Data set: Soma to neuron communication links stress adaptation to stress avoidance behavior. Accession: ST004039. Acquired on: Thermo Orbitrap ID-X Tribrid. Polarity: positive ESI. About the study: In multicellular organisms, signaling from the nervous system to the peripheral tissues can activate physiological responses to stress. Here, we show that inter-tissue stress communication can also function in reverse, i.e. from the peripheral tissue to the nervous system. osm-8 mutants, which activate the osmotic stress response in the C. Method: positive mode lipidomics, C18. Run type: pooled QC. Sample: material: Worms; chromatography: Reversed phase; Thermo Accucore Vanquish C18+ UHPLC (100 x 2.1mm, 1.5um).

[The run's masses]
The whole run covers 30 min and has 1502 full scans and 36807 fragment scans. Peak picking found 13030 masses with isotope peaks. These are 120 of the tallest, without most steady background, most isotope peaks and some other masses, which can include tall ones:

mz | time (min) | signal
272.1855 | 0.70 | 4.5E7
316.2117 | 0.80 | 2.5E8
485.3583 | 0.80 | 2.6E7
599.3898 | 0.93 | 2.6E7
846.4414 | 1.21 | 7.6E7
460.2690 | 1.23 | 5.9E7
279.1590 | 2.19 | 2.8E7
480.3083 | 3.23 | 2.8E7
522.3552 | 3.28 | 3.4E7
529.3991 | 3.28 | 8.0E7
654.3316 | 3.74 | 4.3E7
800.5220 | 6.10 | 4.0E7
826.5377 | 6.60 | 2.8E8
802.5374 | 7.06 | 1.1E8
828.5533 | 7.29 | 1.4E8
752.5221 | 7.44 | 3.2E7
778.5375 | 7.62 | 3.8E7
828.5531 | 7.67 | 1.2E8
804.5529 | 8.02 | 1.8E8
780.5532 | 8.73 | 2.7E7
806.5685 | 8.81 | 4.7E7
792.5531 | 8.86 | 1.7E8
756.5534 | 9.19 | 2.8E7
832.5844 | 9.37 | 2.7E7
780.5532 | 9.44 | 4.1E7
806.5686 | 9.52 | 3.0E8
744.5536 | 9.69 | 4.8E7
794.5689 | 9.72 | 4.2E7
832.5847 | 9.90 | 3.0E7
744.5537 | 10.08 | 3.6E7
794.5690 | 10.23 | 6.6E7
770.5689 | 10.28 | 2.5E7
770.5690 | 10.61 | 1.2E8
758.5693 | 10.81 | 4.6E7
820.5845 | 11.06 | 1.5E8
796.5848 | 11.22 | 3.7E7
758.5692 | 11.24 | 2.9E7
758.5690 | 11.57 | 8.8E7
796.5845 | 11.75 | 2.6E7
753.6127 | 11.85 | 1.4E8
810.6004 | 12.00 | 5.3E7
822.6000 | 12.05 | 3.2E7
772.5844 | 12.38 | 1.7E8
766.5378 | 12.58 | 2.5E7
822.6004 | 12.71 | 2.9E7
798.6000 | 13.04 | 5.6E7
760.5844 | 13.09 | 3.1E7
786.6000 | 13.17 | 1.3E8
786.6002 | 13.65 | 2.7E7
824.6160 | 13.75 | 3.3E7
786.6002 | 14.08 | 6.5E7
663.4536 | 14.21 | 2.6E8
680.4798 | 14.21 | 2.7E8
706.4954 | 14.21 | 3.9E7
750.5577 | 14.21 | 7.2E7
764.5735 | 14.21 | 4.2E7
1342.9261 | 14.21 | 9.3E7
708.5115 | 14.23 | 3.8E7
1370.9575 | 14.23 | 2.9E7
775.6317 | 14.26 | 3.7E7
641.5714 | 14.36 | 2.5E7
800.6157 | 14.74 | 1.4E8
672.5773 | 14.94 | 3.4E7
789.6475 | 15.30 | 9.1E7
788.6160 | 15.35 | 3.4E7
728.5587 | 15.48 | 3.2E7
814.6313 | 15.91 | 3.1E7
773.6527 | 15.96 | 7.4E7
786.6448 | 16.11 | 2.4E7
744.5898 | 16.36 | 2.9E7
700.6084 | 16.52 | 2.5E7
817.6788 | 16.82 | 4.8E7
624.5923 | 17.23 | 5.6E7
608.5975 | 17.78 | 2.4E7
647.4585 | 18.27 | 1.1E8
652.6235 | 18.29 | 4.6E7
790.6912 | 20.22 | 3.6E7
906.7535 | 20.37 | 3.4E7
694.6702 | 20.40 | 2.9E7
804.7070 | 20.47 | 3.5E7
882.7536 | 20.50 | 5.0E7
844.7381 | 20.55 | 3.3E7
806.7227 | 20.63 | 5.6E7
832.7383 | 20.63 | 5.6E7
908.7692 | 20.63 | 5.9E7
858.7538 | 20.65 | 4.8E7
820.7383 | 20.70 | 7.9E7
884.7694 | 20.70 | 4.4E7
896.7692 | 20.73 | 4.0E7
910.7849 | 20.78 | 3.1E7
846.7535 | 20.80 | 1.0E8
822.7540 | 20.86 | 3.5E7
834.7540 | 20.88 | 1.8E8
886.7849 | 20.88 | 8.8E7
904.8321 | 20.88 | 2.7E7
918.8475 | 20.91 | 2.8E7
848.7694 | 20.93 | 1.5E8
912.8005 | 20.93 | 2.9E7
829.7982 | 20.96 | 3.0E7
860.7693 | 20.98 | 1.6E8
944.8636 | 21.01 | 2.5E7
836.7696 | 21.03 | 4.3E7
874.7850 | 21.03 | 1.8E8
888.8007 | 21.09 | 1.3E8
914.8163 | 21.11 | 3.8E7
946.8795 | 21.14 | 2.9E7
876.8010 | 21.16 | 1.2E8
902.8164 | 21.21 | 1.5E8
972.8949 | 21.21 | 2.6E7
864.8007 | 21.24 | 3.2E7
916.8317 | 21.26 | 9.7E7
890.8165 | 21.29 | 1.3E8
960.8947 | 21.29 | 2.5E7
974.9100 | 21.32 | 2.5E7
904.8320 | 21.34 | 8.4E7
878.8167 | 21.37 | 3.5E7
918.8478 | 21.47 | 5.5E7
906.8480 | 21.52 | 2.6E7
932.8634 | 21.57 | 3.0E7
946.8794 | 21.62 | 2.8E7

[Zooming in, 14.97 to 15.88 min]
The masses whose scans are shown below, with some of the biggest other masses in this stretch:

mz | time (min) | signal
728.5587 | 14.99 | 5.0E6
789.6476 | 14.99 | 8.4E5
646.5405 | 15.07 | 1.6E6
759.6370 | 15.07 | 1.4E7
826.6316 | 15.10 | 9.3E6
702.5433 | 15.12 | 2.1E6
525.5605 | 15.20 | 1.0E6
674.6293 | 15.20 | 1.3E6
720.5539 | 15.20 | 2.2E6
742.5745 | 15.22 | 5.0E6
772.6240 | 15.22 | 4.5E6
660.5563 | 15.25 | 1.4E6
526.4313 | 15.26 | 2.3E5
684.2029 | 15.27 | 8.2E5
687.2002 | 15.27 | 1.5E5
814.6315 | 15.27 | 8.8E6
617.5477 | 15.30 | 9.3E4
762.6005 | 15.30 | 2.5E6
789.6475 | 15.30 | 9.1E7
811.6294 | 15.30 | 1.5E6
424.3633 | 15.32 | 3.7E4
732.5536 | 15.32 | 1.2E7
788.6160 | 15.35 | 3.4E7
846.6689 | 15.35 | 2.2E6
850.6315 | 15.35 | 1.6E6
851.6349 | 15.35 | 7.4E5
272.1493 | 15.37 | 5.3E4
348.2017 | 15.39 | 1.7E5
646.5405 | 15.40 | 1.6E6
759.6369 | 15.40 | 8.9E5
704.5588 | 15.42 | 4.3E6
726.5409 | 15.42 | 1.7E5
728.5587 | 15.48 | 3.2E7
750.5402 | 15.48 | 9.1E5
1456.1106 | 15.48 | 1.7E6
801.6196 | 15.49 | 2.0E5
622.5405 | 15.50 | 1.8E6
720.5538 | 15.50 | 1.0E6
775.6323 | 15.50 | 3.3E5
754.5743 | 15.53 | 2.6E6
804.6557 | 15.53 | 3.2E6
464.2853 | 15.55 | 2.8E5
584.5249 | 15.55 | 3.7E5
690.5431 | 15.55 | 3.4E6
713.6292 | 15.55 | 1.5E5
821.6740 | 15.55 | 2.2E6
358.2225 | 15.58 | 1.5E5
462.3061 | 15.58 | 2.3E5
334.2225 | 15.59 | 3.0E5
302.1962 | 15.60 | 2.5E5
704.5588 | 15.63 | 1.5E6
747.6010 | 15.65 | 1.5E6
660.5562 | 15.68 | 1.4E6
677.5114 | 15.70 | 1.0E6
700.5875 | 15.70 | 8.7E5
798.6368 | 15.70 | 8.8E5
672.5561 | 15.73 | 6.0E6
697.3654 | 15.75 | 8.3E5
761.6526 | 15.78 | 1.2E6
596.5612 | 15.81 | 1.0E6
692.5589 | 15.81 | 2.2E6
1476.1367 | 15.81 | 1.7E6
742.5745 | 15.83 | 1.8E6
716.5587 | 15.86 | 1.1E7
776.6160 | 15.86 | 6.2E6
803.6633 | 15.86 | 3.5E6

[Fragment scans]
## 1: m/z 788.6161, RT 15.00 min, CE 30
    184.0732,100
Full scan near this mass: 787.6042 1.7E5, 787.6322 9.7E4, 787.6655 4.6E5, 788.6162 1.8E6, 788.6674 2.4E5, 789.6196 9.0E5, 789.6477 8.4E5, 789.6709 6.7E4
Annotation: C44H87NO8P+; most likely C44H86NO8P as [M+H]+. No structure assigned. (p = 0.99).
Assigned peaks:
  184.0732: C5H15NO4P+

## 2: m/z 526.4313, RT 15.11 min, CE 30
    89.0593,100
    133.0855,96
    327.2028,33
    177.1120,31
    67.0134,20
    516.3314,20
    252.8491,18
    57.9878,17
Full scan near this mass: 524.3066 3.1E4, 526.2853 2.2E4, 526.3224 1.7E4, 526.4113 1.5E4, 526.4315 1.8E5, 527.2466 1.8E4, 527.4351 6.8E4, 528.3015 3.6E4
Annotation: C27H60NO8+; most likely C27H56O8 as [M+NH4]+. No structure assigned. (p = 0.95).
Candidates for C27H56O8 [M+NH4]+, with the chance of each:
  CCCCCCCCCCCCCOCCOCCOCCOCCOCCOCCOCCO (0.19)
  CCCCCCCCCCCC(C)OCCOCCOCCOCCOCCOCCOCCO (in silico) (0.10)
  other (0.71)

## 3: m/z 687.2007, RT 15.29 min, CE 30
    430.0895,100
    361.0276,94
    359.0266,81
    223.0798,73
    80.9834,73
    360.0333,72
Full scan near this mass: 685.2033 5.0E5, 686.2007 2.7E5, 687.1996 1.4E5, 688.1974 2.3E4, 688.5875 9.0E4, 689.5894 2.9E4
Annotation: Reads as siloxane background ion. This scan alone may not settle the call. (p = 0.93)

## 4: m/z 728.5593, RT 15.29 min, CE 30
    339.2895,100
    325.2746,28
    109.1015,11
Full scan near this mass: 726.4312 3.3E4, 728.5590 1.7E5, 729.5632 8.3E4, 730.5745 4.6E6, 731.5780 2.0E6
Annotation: Best ion formula, uncertain: C41H79NO7P+. (p = 0.86).
Assigned peaks:
  339.2895: C21H39O3+
  109.1015: C8H13+

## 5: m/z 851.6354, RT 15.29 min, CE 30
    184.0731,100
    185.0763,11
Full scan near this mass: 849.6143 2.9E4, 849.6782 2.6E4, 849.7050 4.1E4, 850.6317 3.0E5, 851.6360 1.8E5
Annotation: Best ion formula, uncertain: C49H89NO8P+.

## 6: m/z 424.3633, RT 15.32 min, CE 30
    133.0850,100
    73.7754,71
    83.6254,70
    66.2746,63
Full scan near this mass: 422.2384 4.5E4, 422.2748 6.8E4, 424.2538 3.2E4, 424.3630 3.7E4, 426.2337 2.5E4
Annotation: Best ion formula, uncertain: C22H50NO6+. This scan alone may not settle the call. Much of the strong signal is not assigned to this ion.

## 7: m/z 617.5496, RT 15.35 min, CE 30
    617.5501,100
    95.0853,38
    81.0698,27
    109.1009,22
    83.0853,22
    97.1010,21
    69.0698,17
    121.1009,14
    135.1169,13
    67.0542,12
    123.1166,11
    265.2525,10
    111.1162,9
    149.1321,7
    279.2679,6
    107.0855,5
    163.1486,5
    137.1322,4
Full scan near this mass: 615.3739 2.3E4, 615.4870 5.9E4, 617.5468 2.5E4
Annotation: Best ion formula, uncertain: C40H73O4+.
Assigned peaks:
  617.5501: C40H73O4+ (precursor)
  279.2679: C19H35O+
  265.2525: C18H33O+
  163.1486: C12H19+
  149.1321: C11H17+
  137.1322: C10H17+
  135.1169: C10H15+
  123.1166: C9H15+
  121.1009: C9H13+
  111.1162: C8H15+
  109.1009: C8H13+
  107.0855: C8H11+
  97.1010: C7H13+
  95.0853: C7H11+
  83.0853: C6H11+
  81.0698: C6H9+
  69.0698: C5H9+
  67.0542: C5H7+

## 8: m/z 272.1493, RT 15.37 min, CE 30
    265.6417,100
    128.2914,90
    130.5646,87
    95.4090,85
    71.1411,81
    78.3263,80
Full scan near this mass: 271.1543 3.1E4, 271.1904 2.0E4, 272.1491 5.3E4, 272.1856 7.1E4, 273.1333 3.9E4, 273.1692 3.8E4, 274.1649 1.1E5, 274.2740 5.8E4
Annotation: Best ion formula, uncertain: C13H22NO5+. This ion alone may not settle the call. Much of the strong signal is not assigned to this ion. The spectrum may be mixed.

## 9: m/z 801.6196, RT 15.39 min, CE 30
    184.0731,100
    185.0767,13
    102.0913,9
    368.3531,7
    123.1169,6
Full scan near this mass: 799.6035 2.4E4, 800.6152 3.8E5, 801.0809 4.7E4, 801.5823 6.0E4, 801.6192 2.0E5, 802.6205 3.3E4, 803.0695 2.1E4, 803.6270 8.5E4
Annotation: Tentatively CCCCCC=CCC=CCCCCCCCC(=O)OC(COC(=O)CCCCCCCCCCCCCCCCCCC)COP(=O)(O)OCCN(C)C or a related isomer (C45H86NO8P, [M+H]+). What was isolated is the M+1 isotope of that ion. (p = 0.52)

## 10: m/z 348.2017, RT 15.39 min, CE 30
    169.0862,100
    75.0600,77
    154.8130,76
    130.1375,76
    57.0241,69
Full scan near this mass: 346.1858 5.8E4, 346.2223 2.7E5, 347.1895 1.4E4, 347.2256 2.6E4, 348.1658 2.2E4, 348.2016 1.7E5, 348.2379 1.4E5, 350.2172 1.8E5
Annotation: Best ion formula, uncertain: C16H30NO7+. This ion alone may not settle the call. Much of the strong signal is not assigned to this ion.

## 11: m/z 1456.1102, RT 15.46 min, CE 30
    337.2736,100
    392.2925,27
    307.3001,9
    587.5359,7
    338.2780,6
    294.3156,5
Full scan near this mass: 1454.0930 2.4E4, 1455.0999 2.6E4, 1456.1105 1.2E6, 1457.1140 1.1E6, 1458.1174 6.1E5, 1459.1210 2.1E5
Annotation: Elutes with scan 4, and together they fit one molecule, C41H78NO7P, as [M+H]+ there and [2M+H]+ here. Likely the lipid PE O-36:3 (C41H78NO7P, [2M+H]+). This ion alone may not settle the call. (p = 0.78).
Assigned peaks:
  392.2925: C20H43NO4P+
  337.2736: C21H37O3+
  294.3156: C20H40N+

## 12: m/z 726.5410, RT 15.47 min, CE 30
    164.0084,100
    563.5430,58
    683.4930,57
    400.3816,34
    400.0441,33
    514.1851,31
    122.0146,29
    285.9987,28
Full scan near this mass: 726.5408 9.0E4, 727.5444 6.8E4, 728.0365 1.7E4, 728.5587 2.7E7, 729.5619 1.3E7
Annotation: Composition C39H78NNaO7P+; not identified further. This scan alone may not settle the call.

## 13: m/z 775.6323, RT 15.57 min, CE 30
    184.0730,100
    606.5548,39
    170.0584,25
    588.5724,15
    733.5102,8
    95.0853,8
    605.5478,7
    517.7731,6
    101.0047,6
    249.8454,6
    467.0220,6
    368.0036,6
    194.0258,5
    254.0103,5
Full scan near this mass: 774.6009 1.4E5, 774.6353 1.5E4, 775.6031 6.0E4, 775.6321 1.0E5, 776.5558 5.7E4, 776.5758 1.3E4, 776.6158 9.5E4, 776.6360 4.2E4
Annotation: Tentatively the lipid PE-Cer 41:1;O3 (C43H87N2O7P, [M+H]+). (p = 0.74).
Assigned peaks:
  605.5478: C39H73O4+
  184.0730: C5H15NO4P+
  95.0853: C7H11+

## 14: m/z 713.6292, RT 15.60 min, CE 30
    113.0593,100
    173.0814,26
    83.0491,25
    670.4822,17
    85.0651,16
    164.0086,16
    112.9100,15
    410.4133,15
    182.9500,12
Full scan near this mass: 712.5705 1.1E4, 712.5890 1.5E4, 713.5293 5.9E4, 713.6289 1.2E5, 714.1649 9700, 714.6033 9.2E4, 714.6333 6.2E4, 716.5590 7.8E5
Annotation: Small ions: 173.0814 C9H9N4+, 113.0593 C6H9O2+, 85.0651 C5H9O+, 83.0491 C5H7O+.

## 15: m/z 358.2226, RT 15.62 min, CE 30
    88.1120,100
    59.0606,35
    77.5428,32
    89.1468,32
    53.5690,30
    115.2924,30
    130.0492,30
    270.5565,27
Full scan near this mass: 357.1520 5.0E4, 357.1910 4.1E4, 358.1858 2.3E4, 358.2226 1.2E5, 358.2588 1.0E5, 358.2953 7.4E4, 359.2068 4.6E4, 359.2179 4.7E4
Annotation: Best ion formula, uncertain: C18H32NO6+. This ion alone may not settle the call. Much of the strong signal is not assigned to this ion. The spectrum may be mixed.

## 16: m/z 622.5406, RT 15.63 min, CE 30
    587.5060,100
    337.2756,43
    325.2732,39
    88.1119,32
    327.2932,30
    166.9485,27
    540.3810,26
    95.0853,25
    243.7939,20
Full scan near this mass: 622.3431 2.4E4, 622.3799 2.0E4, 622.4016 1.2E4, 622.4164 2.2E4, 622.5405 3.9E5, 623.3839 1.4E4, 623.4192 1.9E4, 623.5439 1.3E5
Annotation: Best ion formula, uncertain: C38H72NO5+. This scan alone may not settle the call.

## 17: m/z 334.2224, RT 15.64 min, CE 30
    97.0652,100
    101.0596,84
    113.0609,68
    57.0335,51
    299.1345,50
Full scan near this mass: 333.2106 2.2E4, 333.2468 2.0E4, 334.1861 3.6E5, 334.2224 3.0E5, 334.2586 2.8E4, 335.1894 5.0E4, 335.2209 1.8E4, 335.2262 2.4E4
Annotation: Composition C16H32NO6+; not identified further. This scan alone may not settle the call. (p = 0.91) The spectrum may be mixed.
Assigned peaks:
  101.0596: C5H9O2+
  97.0652: C6H9O+
  57.0335: C3H5O+

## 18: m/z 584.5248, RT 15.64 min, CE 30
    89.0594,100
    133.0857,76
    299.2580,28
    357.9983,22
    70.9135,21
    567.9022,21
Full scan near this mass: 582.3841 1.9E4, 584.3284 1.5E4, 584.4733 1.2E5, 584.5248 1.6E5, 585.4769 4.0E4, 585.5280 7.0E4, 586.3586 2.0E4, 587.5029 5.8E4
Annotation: C35H70NO5+; most likely C35H66O5 as [M+NH4]+. No structure assigned. (p = 0.94).
Assigned peaks:
  299.2580: C18H35O3+

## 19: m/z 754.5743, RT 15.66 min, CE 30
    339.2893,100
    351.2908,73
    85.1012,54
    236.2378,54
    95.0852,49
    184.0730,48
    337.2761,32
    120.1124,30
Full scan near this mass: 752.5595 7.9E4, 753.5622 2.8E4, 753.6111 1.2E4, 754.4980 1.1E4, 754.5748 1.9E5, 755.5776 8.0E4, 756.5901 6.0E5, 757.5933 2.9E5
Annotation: C43H81NO7P+; most likely C43H80NO7P as [M+H]+. No structure assigned. (p = 0.87).
Assigned peaks:
  351.2908: C25H37N+•
  339.2893: C21H39O3+
  337.2761: C24H35N+•
  236.2378: C16H30N+
  184.0730: C5H15NO4P+
  95.0852: C7H11+
  85.1012: C6H13+

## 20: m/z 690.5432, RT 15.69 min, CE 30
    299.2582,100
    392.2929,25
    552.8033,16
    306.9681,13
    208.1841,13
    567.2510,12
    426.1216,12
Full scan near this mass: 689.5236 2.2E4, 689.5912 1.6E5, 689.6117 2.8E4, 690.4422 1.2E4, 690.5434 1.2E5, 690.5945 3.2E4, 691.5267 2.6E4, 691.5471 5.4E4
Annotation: Best ion formula, uncertain: C38H77NO7P+. (p = 0.78).
Assigned peaks:
  299.2582: C18H35O3+

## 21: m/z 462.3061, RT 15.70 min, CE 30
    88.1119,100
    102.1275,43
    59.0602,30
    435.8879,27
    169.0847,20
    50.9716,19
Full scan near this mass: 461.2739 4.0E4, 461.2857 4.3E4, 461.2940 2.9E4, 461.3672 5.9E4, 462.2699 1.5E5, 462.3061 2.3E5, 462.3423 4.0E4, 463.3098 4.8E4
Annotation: Small ions: 102.1275 C6H16N+, 88.1119 C5H14N+, 59.0602 C2H7N2+. The spectrum may be mixed.

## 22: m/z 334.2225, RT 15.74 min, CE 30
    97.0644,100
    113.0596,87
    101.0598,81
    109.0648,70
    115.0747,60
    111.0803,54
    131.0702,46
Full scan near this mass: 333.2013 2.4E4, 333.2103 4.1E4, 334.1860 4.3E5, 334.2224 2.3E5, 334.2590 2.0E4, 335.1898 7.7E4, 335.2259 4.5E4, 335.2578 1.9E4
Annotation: C16H32NO6+; most likely C16H28O6 as [M+NH4]+. No structure assigned. (p = 0.76) The spectrum may be mixed.
Assigned peaks:
  131.0702: C6H11O3+
  115.0747: C6H11O2+
  113.0596: C6H9O2+
  111.0803: C7H11O+
  109.0648: C7H9O+
  101.0598: C5H9O2+
  97.0644: C6H9O+

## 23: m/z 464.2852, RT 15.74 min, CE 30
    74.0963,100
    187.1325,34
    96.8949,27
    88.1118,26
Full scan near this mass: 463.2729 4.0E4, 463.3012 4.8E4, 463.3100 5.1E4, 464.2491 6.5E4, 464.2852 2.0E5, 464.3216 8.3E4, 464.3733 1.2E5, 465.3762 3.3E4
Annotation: Best ion formula, uncertain: C22H42NO9+. This ion alone may not settle the call. (p = 0.64) The spectrum may be mixed.
Assigned peaks:
  187.1325: C10H19O3+
  88.1118: C5H14N+
  74.0963: C4H12N+

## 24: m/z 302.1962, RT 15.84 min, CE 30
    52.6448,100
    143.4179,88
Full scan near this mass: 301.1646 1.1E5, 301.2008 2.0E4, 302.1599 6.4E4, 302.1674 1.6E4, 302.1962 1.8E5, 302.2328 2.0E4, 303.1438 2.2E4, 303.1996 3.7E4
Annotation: Composition C15H28NO5+; not identified further. This scan alone may not settle the call. Much of the strong signal is not assigned to this ion.

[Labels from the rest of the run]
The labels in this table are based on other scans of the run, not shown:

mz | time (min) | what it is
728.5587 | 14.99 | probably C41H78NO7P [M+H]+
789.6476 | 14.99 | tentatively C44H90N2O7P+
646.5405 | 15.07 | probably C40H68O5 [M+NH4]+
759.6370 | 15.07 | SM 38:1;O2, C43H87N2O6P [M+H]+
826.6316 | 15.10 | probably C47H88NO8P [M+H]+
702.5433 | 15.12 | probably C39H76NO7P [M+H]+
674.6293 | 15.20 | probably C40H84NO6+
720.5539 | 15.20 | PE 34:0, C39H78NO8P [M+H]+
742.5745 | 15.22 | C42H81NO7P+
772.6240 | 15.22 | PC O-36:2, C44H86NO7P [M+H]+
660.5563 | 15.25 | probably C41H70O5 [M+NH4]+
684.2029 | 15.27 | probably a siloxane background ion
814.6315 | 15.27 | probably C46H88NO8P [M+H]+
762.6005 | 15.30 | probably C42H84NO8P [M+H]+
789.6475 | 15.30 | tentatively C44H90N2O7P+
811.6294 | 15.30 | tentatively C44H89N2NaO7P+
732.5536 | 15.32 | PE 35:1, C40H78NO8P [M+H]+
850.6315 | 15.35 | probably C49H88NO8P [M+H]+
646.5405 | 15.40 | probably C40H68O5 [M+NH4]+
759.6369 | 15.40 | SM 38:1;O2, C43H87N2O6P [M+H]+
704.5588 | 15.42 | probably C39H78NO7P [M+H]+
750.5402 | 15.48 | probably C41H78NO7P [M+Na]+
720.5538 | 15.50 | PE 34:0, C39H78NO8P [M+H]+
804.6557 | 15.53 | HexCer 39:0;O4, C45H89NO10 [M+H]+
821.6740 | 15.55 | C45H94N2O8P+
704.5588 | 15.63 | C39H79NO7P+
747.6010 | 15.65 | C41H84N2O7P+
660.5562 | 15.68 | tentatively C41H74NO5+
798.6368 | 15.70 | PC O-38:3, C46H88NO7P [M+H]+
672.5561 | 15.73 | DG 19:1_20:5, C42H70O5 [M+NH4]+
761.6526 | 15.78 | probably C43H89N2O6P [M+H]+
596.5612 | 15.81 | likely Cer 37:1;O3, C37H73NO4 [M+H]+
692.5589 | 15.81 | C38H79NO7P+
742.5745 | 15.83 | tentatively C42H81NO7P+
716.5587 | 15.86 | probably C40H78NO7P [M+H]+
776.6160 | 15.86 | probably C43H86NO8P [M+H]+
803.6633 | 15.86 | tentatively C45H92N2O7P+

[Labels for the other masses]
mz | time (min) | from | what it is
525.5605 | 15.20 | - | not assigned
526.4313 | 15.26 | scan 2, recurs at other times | probably C27H56O8 [M+NH4]+ (perhaps background, or a peak's tail)
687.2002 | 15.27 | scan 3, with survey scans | probably an isotope peak of 684.2029
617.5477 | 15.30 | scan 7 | tentatively C40H73O4+
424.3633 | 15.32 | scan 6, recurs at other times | tentatively C22H50NO6+ (the spectrum may be mixed) (perhaps background, or a peak's tail)
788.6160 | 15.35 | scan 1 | probably C44H86NO8P [M+H]+
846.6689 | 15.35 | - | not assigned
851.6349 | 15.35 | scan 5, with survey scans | probably an isotope peak of 850.6315
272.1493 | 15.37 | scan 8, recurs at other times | tentatively C13H22NO5+ (the spectrum may be mixed) (perhaps background, or a peak's tail)
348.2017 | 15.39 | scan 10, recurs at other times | tentatively C16H30NO7+ (the spectrum may be mixed) (perhaps background, or a peak's tail)
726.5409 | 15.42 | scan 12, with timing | probably [M+Na]+ of the molecule that gives 704.5588 (C39H78NO7P)
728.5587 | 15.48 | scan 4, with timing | probably [M+H]+ of the molecule that gives 1456.1106 (likely PE O-36:3)
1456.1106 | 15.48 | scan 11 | likely PE O-36:3, C41H78NO7P [2M+H]+
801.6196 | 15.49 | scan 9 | perhaps an isotope peak of C45H87NO8P+
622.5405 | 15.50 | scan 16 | tentatively C38H72NO5+
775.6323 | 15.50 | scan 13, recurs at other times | tentatively PE-Cer 41:1;O3, C43H87N2O7P [M+H]+ (perhaps background, or a peak's tail)
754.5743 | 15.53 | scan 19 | probably C43H80NO7P [M+H]+
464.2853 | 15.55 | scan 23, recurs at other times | tentatively C22H42NO9+ (the spectrum may be mixed) (perhaps background, or a peak's tail)
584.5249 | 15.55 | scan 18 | probably C35H66O5 [M+NH4]+
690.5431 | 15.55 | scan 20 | tentatively C38H77NO7P+
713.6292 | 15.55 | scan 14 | not assigned
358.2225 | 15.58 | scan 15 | tentatively C18H32NO6+ (the spectrum may be mixed)
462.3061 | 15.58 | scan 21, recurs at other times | not assigned (perhaps background, or a peak's tail)
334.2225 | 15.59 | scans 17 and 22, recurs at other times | probably C16H28O6 [M+NH4]+ (the spectrum may be mixed) (perhaps background, or a peak's tail)
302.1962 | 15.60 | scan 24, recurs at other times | probably C15H28NO5+ (the spectrum may be mixed) (perhaps background, or a peak's tail)
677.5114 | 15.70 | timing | probably [M+Na]+ of the molecule that gives 672.5561 (DG 19:1_20:5)
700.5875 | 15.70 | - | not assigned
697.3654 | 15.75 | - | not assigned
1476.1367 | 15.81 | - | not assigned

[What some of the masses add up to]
- At 15.42 min, 2 masses probably come from one molecule, C39H78NO7P: 704.5588 [M+H]+ and 726.5409 [M+Na]+.
- At 15.48 min, 2 masses probably come from one molecule, likely PE O-36:3 (C41H78NO7P): 1456.1106 [2M+H]+ and 728.5587 [M+H]+.
- At 15.73 min, 2 masses probably come from one molecule, DG 19:1_20:5 (C42H70O5): 672.5561 [M+NH4]+ and 677.5114 [M+Na]+.